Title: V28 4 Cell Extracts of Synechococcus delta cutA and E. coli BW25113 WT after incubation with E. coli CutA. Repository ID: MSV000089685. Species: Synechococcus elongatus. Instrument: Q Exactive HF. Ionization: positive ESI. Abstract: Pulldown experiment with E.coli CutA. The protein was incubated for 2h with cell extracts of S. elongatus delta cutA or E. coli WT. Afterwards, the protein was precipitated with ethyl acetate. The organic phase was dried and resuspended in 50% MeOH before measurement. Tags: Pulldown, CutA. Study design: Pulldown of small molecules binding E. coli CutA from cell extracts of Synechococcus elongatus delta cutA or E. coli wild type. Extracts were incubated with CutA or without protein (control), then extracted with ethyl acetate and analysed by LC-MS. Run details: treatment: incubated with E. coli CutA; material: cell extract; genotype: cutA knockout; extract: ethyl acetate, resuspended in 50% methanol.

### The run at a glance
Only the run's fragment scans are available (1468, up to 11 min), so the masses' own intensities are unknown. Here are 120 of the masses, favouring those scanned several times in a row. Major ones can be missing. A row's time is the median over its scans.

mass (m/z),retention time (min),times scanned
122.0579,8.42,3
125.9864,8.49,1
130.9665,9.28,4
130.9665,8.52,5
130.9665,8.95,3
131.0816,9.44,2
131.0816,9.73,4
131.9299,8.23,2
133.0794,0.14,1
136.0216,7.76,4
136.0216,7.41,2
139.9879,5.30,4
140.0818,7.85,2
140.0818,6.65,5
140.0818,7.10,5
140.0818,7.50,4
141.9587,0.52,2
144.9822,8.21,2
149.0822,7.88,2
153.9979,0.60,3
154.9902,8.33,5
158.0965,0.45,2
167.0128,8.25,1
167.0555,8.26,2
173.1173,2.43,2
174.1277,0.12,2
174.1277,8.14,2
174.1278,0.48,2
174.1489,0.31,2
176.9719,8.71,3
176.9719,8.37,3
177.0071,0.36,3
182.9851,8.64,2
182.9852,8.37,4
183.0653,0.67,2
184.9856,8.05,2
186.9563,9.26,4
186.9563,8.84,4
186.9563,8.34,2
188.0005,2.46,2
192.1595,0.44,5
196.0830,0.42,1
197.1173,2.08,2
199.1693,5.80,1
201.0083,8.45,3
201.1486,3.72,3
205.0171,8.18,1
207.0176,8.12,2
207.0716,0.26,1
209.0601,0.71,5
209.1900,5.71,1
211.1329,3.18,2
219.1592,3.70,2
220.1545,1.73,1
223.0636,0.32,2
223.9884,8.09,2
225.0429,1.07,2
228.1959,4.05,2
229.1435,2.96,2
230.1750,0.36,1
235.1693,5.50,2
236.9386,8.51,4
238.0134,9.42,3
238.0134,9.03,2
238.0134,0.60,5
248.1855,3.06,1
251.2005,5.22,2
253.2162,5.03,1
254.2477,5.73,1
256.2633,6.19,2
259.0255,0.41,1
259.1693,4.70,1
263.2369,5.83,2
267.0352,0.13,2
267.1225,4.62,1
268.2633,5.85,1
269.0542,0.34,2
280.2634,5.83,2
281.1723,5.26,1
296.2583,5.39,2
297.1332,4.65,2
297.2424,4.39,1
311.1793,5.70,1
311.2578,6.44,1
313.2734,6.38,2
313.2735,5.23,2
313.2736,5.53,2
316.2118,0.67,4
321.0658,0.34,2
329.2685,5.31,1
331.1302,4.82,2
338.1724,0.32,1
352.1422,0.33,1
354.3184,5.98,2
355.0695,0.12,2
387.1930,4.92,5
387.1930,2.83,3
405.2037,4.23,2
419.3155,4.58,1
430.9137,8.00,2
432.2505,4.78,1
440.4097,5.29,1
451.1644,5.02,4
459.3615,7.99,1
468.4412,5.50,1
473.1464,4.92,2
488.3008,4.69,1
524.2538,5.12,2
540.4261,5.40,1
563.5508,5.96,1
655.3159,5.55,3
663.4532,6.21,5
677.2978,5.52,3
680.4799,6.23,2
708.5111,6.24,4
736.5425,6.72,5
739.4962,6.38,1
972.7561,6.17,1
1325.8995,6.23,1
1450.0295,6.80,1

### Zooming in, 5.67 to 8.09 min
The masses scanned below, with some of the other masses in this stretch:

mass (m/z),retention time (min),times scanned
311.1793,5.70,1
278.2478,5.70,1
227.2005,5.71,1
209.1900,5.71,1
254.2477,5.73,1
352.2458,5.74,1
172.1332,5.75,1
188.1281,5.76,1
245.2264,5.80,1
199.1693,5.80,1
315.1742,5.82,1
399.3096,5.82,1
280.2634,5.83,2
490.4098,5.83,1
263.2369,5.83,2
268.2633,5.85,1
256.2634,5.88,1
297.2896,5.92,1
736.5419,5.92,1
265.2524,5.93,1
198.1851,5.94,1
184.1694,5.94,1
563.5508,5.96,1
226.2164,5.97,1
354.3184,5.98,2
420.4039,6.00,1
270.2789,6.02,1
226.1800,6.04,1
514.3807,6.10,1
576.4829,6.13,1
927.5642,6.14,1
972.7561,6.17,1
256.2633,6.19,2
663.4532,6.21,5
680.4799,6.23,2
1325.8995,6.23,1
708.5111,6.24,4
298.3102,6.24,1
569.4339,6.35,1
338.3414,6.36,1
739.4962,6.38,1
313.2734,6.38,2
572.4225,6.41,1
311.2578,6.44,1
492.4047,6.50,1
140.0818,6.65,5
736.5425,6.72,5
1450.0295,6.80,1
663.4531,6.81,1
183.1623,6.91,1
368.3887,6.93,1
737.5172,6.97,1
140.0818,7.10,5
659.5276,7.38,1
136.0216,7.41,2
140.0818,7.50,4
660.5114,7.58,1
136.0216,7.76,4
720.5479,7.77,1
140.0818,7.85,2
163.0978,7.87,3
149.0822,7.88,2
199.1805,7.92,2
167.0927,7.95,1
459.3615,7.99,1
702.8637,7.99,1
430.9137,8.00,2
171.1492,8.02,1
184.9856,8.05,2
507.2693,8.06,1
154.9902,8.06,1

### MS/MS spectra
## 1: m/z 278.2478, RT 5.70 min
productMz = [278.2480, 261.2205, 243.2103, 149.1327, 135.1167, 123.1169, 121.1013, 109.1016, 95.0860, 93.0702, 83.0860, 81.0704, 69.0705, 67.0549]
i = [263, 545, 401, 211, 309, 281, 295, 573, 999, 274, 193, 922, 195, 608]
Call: Ion formula C18H32NO+; adduct and structure open. (p = 0.98). Class: Fatty Acyls.
Peak formulas, by exact mass:
- 67.0549 C5H7+
- 69.0705 C5H9+
- 81.0704 C6H9+
- 83.0860 C6H11+
- 93.0702 C7H9+
- 95.0860 C7H11+
- 109.1016 C8H13+
- 121.1013 C9H13+
- 123.1169 C9H15+
- 135.1167 C10H15+
- 149.1327 C11H17+
- 243.2103 C18H27+ (loss of H2O + NH3)
- 278.2480 precursor

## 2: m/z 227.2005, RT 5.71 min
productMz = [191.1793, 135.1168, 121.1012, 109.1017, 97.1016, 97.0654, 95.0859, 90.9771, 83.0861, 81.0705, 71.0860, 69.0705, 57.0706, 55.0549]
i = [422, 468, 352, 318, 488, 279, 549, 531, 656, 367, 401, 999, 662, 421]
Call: Ion formula C14H27O2+; adduct and structure open. (p = 1.00).
Peak formulas, by exact mass:
- 55.0549 C4H7+
- 57.0706 C4H9+
- 69.0705 C5H9+
- 71.0860 C5H11+
- 81.0705 C6H9+
- 83.0861 C6H11+
- 95.0859 C7H11+
- 97.0654 C6H9O+
- 97.1016 C7H13+
- 109.1017 C8H13+
- 121.1012 C9H13+
- 191.1793 C14H23+ (loss of 2 H2O)

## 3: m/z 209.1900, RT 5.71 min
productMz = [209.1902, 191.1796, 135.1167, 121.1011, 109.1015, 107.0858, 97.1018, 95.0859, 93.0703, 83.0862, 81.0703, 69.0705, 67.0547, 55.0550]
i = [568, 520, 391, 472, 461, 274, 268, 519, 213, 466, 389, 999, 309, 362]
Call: Ion formula C14H25O+; adduct and structure open. (p = 1.00). Class: Fatty Acyls.
Peak formulas, by exact mass:
- 55.0550 C4H7+
- 67.0547 C5H7+
- 69.0705 C5H9+
- 81.0703 C6H9+
- 83.0862 C6H11+
- 93.0703 C7H9+
- 95.0859 C7H11+
- 97.1018 C7H13+
- 107.0858 C8H11+
- 109.1015 C8H13+
- 121.1011 C9H13+ (loss of C5H12O)
- 135.1167 C10H15+ (loss of C4H10O)
- 191.1796 C14H23+ (loss of H2O)
- 209.1902 precursor

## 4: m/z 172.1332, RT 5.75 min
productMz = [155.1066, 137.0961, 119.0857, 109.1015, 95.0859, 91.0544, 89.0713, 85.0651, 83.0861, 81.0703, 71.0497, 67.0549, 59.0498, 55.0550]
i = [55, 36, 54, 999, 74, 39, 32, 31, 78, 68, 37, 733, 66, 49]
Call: Ion formula C9H18NO2+; adduct and structure open. (p = 1.00).
Peak formulas, by exact mass:
- 55.0550 C4H7+
- 59.0498 C3H7O+
- 67.0549 C5H7+
- 81.0703 C6H9+ (loss of C3H9NO2)
- 83.0861 C6H11+ (loss of C3H7NO2)
- 95.0859 C7H11+ (loss of C2H7NO2)
- 109.1015 C8H13+ (loss of CH5NO2)
- 119.0857 C9H11+ (loss of 2 H2O + NH3)
- 155.1066 C9H15O2+ (loss of NH3)

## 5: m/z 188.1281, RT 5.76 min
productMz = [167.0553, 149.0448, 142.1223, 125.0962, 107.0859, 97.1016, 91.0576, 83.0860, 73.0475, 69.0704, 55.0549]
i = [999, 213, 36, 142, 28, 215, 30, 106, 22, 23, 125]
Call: Ion formula C9H18NO3+; adduct and structure open. Some main peaks are unassigned, so the spectrum may be mixed.

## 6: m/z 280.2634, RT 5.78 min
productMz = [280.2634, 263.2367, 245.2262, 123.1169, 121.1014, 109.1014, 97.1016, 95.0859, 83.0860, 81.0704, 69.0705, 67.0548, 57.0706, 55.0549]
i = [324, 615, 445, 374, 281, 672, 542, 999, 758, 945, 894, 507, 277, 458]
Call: Tentatively the lipid FA 18:2 amide (C18H33NO, [M+H]+). (p = 0.66).
Peak formulas, by exact mass:
- 55.0549 C4H7+
- 57.0706 C4H9+
- 67.0548 C5H7+
- 69.0705 C5H9+
- 81.0704 C6H9+
- 83.0860 C6H11+
- 95.0859 C7H11+
- 97.1016 C7H13+
- 109.1014 C8H13+
- 121.1014 C9H13+
- 123.1169 C9H15+
- 245.2262 C18H29+ (loss of H2O + NH3)
- 263.2367 C18H31O+ (loss of NH3)
- 280.2634 precursor

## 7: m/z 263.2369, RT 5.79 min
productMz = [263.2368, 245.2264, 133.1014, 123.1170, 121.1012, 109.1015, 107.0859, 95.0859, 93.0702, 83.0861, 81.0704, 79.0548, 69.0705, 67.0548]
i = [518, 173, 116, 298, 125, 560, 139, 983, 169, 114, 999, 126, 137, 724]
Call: Comes out with scan 6, and the two masses fit one molecule, C18H33NO, as [M+H]+ there and [M+H-NH3]+ here. The ion is then C18H31O+.
Peak formulas, by exact mass:
- 67.0548 C5H7+
- 69.0705 C5H9+
- 79.0548 C6H7+
- 81.0704 C6H9+
- 83.0861 C6H11+
- 93.0702 C7H9+
- 95.0859 C7H11+
- 107.0859 C8H11+
- 109.1015 C8H13+
- 121.1012 C9H13+
- 123.1170 C9H15+
- 133.1014 C10H13+
- 245.2264 C18H29+ (loss of H2O)
- 263.2368 precursor

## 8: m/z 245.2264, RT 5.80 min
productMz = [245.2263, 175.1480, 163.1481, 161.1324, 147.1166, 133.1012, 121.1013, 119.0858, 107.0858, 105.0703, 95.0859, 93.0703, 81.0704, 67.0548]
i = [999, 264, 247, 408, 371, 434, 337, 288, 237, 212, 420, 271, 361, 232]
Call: Ion formula C18H29+; adduct and structure open. (p = 1.00).
Peak formulas, by exact mass:
- 67.0548 C5H7+
- 81.0704 C6H9+
- 93.0703 C7H9+
- 95.0859 C7H11+
- 105.0703 C8H9+
- 107.0858 C8H11+
- 119.0858 C9H11+
- 121.1013 C9H13+
- 133.1012 C10H13+
- 147.1166 C11H15+ (loss of C7H14)
- 161.1324 C12H17+ (loss of C6H12)
- 163.1481 C12H19+ (loss of C6H10)
- 175.1480 C13H19+ (loss of C5H10)
- 245.2263 precursor

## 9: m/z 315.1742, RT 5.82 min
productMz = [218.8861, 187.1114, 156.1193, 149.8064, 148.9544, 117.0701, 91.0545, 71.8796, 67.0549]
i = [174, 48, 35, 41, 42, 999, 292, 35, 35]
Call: Formula candidates: C23H23O+, score 0.83. Assuming C23H23O+: peaks explained: 187.1114 C13H15O+, 117.0701 C9H9+, 91.0545 C7H7+. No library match.

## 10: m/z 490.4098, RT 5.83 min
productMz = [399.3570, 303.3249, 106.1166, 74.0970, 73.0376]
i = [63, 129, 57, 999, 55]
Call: Fragments with one fitting formula: 74.0970 C4H12N+. Formula candidates: C27H56NO6+, score 0.45. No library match.

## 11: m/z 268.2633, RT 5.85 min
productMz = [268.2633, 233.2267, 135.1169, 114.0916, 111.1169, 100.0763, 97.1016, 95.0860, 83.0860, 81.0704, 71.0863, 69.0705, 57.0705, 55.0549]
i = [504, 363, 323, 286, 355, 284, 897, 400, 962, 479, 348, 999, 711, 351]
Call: Ion formula C17H34NO+; adduct and structure open. (p = 1.00). Class: Fatty Acyls.
Peak formulas, by exact mass:
- 55.0549 C4H7+
- 57.0705 C4H9+
- 69.0705 C5H9+
- 71.0863 C5H11+
- 81.0704 C6H9+
- 83.0860 C6H11+
- 95.0860 C7H11+
- 97.1016 C7H13+
- 100.0763 C5H10NO+
- 111.1169 C8H15+
- 114.0916 C6H12NO+
- 135.1169 C10H15+
- 233.2267 C17H29+ (loss of H2O + NH3)
- 268.2633 precursor

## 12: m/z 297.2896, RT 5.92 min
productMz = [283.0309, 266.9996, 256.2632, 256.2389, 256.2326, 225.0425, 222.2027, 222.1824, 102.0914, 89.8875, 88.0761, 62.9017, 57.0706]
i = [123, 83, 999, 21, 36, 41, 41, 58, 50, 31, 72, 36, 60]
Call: Tentative composition C18H37N2O+. This ion alone may not settle the call. (p = 0.84).
Peak formulas, by exact mass:
- 57.0706 C4H9+
- 88.0761 C4H10NO+
- 102.0914 C5H12NO+
- 256.2632 C16H34NO+ (loss of C2H3N)

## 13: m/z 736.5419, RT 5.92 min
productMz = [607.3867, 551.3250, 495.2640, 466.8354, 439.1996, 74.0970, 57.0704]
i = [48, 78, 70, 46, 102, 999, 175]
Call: Fragments with one fitting formula: 74.0970 C4H12N+, 57.0704 C4H9+. Formula: undetermined. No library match.

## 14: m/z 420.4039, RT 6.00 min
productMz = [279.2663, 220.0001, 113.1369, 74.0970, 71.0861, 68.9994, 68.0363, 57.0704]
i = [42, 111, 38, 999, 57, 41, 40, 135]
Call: Fragments with one fitting formula: 74.0970 C4H12N+, 71.0861 C5H11+, 57.0704 C4H9+. Formula: undetermined. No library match.

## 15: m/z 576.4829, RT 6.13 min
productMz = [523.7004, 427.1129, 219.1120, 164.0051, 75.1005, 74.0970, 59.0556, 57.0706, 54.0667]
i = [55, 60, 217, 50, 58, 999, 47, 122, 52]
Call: Fragments with one fitting formula: 74.0970 C4H12N+. Formula candidates: C32H66NO7+, score 0.31. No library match.

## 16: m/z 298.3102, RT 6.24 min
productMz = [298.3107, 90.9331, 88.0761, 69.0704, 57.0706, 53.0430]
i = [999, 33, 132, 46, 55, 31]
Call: Ion C19H40NO+, likely [M+H]+ of C19H39NO; structure open. (p = 0.82).
Peak formulas, by exact mass:
- 57.0706 C4H9+
- 69.0704 C5H9+
- 88.0761 C4H10NO+
- 298.3107 precursor
Candidates for C19H39NO [M+H]+, with the chance of each:
- nonadecanamide, CCCCCCCCCCCCCCCCCCC(N)=O 7%
- 2-methyl-N-(13-methyltetradecyl)propanamide, CC(C)CCCCCCCCCCCCNC(=O)C(C)C 4%
- not listed 89%

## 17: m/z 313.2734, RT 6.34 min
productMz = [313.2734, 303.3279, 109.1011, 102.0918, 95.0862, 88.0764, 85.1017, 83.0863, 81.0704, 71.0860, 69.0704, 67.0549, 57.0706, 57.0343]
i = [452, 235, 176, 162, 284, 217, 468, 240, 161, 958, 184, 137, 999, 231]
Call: Likely the lipid MG 16:0 (C19H38O4, [M+H-H2O]+). (p = 0.89).
Peak formulas, by exact mass:
- 57.0343 C3H5O+
- 57.0706 C4H9+
- 67.0549 C5H7+
- 69.0704 C5H9+
- 71.0860 C5H11+
- 81.0704 C6H9+
- 83.0863 C6H11+
- 85.1017 C6H13+
- 95.0862 C7H11+
- 109.1011 C8H13+
- 313.2734 precursor

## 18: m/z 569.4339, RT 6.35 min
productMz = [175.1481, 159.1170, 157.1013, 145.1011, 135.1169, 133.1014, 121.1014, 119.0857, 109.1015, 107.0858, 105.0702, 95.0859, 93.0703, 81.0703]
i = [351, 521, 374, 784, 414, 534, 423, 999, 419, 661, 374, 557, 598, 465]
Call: Tentative composition C40H57O2+. This scan alone may not settle the call. (p = 0.64).
Peak formulas, by exact mass:
- 81.0703 C6H9+
- 93.0703 C7H9+
- 95.0859 C7H11+
- 105.0702 C8H9+
- 107.0858 C8H11+
- 109.1015 C8H13+
- 119.0857 C9H11+
- 121.1014 C9H13+
- 133.1014 C10H13+
- 135.1169 C10H15+
- 145.1011 C11H13+
- 157.1013 C12H13+
- 159.1170 C12H15+
- 175.1481 C13H19+
Candidates for C40H56O2 [M+H]+, with the chance of each:
- Zeaxanthin, CC(C=CC=C(C)C=CC1=C(C)CC(O)CC1(C)C)=CC=CC=C(C)C=CC=C(C)C=CC1=C(C)CC(O)CC1(C)C 23%
- not listed 77%

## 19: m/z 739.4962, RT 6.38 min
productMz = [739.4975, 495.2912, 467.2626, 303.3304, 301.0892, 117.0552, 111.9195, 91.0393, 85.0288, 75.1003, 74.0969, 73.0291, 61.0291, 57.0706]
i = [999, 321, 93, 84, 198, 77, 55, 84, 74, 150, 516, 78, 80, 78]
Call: Fragments with one fitting formula: 117.0552 C5H9O3+, 91.0393 C3H7O3+, 85.0288 C4H5O2+, 74.0969 C4H12N+. Formula: undetermined. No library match.

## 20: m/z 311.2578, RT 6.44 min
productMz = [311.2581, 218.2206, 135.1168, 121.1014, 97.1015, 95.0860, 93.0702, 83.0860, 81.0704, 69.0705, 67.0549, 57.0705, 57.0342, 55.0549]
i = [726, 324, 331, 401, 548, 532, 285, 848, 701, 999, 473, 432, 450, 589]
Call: Ion C19H35O3+, likely [M+H-H2O]+ of C19H36O4; structure open. (p = 0.89). Class: Glycerolipids.
Peak formulas, by exact mass:
- 55.0549 C4H7+
- 57.0342 C3H5O+
- 57.0705 C4H9+
- 67.0549 C5H7+
- 69.0705 C5H9+
- 81.0704 C6H9+
- 83.0860 C6H11+
- 93.0702 C7H9+
- 95.0860 C7H11+
- 97.1015 C7H13+
- 121.1014 C9H13+
- 135.1168 C10H15+
- 311.2581 precursor

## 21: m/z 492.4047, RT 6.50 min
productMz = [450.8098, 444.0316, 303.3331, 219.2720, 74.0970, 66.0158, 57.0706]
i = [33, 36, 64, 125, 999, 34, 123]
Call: Formula candidates: C30H54NO4+, score 0.57. The first would be C30H53NO4 as [M+H]+. Assuming C30H54NO4+: assigned product ions: 74.0970 C4H12N+, 57.0706 C4H9+. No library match.

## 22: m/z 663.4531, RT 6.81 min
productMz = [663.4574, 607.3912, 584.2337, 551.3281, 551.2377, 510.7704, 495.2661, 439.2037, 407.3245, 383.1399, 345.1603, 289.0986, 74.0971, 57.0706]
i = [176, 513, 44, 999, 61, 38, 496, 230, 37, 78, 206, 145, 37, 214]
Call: C42H63O4P, seen as [M+H]+; assigned to Tris(2,4-di-tert-butylphenyl)phosphate, CC(C)(C)c1ccc(OP(=O)(Oc2ccc(C(C)(C)C)cc2C(C)(C)C)Oc2ccc(C(C)(C)C)cc2C(C)(C)C)c(C(C)(C)C)c1. (p = 0.91). Class: Organic phosphoric acids and derivatives.
Peak formulas, by exact mass:
- 57.0706 C4H9+
- 289.0986 C16H18O3P+
- 439.2037 C26H32O4P+
- 495.2661 C30H40O4P+
- 607.3912 C38H56O4P+ (loss of C4H8)
- 663.4574 precursor
Candidates for C42H63O4P [M+H]+, with the chance of each:
- Tris(2,4-di-tert-butylphenyl)phosphate, CC(C)(C)c1ccc(OP(=O)(Oc2ccc(C(C)(C)C)cc2C(C)(C)C)Oc2ccc(C(C)(C)C)cc2C(C)(C)C)c(C(C)(C)C)c1 91%
- not listed 9%

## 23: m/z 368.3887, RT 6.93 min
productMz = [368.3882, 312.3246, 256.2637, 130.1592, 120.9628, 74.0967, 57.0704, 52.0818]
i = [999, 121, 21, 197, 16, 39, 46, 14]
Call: Tentatively N,N-dibutylhexadecanamide, CCCCCCCCCCCCCCCC(=O)N(CCCC)CCCC or a related isomer (C24H49NO, [M+H]+). (p = 0.50). Class: Fatty Acyls.
Peak formulas, by exact mass:
- 57.0704 C4H9+
- 74.0967 C4H12N+
- 130.1592 C8H20N+
- 256.2637 C16H34NO+
- 368.3882 precursor

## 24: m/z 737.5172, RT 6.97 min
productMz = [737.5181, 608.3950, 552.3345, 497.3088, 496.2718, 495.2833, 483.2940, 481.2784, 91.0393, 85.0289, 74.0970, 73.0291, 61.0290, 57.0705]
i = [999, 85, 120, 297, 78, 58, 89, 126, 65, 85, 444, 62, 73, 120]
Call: Fragments with one fitting formula: 91.0393 C3H7O3+, 85.0289 C4H5O2+, 74.0970 C4H12N+, 61.0290 C2H5O2+, 57.0705 C4H9+. Formula: undetermined. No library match.

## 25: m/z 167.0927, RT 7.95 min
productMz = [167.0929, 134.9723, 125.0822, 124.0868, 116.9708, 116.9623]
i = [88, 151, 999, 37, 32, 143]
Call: Ion C7H11N4O+, likely [M+H]+ of C7H10N4O; structure open. (p = 0.86).
Peak formulas, by exact mass:
- 125.0822 C5H9N4+ (loss of C2H2O)
- 167.0929 precursor
Candidates for C7H10N4O [M+H]+, with the chance of each:
- CC(=O)Nc1nnc(C)c(C)n1 (in silico) 10%
- CC(=O)Nc1ncc(C)c(N)n1 (in silico) 5%
- not listed 85%

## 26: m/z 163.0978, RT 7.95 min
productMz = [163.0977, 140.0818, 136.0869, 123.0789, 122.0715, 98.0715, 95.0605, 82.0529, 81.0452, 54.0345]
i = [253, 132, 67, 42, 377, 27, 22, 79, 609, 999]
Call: Ion formula C8H11N4+; adduct and structure open. (p = 1.00).
Peak formulas, by exact mass:
- 54.0345 C3H4N+
- 81.0452 C4H5N2+ (loss of C4H6N2)
- 122.0715 C6H8N3+ (loss of C2H3N)
- 136.0869 C7H10N3+ (loss of HCN)
- 163.0977 precursor

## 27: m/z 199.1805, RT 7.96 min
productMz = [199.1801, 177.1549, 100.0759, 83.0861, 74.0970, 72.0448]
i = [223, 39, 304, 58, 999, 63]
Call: Ion C11H23N2O+, likely [M+H]+ of C11H22N2O; structure open. (p = 0.96). Class: Organic carbonic acids and derivatives.
Peak formulas, by exact mass:
- 72.0448 C3H6NO+
- 74.0970 C4H12N+
- 83.0861 C6H11+
- 100.0759 C5H10NO+ (loss of C6H13N)
- 199.1801 precursor
Candidates for C11H22N2O [M+H]+, with the chance of each:
- 3-cyclohexyl-1,1-diethylurea, CCN(CC)C(=O)NC1CCCCC1 20%
- not listed 80%

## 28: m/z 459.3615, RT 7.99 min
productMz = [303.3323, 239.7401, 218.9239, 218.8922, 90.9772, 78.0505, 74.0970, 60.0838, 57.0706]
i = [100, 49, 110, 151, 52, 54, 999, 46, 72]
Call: Fragments with one fitting formula: 74.0970 C4H12N+. Formula candidates: C25H51N2O3S+, score 0.08. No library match.

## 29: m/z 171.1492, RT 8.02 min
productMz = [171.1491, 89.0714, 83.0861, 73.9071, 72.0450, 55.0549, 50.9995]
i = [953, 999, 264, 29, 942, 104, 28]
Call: Ion C9H19N2O+, likely [M+H]+ of C9H18N2O; structure open. (p = 0.90).
Peak formulas, by exact mass:
- 55.0549 C4H7+
- 72.0450 C3H6NO+ (loss of C6H13N)
- 83.0861 C6H11+ (loss of C3H8N2O)
- 89.0714 C3H9N2O+ (loss of C6H10)
- 171.1491 precursor
Candidates for C9H18N2O [M+H]+, with the chance of each:
- 3-Cyclohexyl-1,1-dimethylurea, CN(C)C(=O)NC1CCCCC1 28%
- not listed 72%

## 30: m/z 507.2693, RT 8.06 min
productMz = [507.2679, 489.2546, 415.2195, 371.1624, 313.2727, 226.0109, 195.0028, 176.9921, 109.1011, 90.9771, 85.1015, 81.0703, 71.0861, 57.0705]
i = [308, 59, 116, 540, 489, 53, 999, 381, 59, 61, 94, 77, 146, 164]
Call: Likely the lipid LPG 16:0 (C22H45O9P, [M+Na]+). (p = 0.87).
Peak formulas, by exact mass:
- 57.0705 C4H9+
- 71.0861 C5H11+
- 81.0703 C6H9+
- 85.1015 C6H13+
- 109.1011 C8H13+
- 176.9921 C3H7NaO5P+
- 195.0028 C3H9NaO6P+
- 507.2679 precursor

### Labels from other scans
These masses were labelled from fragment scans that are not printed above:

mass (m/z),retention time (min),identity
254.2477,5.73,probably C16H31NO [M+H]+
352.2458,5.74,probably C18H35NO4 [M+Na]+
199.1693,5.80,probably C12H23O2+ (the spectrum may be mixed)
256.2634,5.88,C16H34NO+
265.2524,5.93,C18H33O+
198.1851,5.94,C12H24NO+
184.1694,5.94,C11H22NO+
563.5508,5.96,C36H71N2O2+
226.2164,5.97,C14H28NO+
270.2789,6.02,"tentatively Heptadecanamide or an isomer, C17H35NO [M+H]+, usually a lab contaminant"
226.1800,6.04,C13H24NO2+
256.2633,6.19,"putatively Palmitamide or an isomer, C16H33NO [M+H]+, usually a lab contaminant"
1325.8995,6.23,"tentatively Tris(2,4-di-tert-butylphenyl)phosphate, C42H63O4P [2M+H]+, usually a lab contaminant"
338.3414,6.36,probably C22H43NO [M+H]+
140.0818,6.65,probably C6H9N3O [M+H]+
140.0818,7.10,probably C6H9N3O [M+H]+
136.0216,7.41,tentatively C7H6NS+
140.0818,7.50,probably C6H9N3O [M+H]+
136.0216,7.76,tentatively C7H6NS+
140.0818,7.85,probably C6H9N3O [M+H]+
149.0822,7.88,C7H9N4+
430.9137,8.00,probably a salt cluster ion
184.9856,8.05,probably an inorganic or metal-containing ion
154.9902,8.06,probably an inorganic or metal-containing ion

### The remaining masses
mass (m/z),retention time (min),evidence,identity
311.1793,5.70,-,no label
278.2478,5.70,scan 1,C18H32NO+
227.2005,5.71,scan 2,C14H27O2+
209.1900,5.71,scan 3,C14H25O+
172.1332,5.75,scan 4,C9H18NO2+
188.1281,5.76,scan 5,probably C9H18NO3+ (the spectrum may be mixed)
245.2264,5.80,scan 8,C18H29+
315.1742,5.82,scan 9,no label
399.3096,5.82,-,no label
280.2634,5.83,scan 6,"tentatively FA 18:2 amide, C18H33NO [M+H]+"
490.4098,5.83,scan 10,no label
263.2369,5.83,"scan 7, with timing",probably [M+H-NH3]+ of the molecule that gives 280.2634 (tentatively FA 18:2 amide)
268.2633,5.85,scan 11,C17H34NO+
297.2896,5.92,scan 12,tentatively C18H37N2O+
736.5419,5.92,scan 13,no label
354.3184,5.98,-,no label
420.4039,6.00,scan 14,no label
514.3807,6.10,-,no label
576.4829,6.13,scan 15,no label
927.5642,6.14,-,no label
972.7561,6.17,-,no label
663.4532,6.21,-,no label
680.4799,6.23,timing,"probably [M+NH4]+ of the molecule that gives 1325.8995 (tentatively Tris(2,4-di-tert-butylphenyl)phosphate), usually a lab contaminant"
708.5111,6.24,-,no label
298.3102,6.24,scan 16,probably C19H39NO [M+H]+
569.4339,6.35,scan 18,tentatively C40H57O2+
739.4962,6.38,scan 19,no label
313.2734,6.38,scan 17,"likely MG 16:0, C19H38O4 [M+H-H2O]+"
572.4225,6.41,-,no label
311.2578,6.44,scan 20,probably C19H36O4 [M+H-H2O]+
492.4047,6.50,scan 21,no label
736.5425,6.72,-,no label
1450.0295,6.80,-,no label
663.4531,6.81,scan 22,"Tris(2,4-di-tert-butylphenyl)phosphate, C42H63O4P [M+H]+, usually a lab contaminant"
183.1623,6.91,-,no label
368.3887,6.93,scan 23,"tentatively N,N-dibutylhexadecanamide or an isomer, C24H49NO [M+H]+, usually a lab contaminant"
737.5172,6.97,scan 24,no label
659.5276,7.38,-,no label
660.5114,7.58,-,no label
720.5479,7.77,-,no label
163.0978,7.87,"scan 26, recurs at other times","C8H11N4+ (perhaps background, or a peak's tail)"
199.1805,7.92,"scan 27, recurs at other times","probably C11H22N2O [M+H]+ (perhaps background, or a peak's tail)"
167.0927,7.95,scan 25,probably C7H10N4O [M+H]+
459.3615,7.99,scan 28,no label
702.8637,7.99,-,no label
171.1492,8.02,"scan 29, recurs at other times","probably C9H18N2O [M+H]+ (perhaps background, or a peak's tail)"
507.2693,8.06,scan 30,"likely LPG 16:0, C22H45O9P [M+Na]+"

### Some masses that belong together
- At 5.83 min, 2 masses probably come from one molecule, tentatively FA 18:2 amide (C18H33NO): 280.2634 [M+H]+ and 263.2369 [M+H-NH3]+.
- At 6.23 min, 2 masses probably come from one molecule, tentatively Tris(2,4-di-tert-butylphenyl)phosphate (C42H63O4P), usually a lab contaminant: 1325.8995 [2M+H]+ and 680.4799 [M+NH4]+.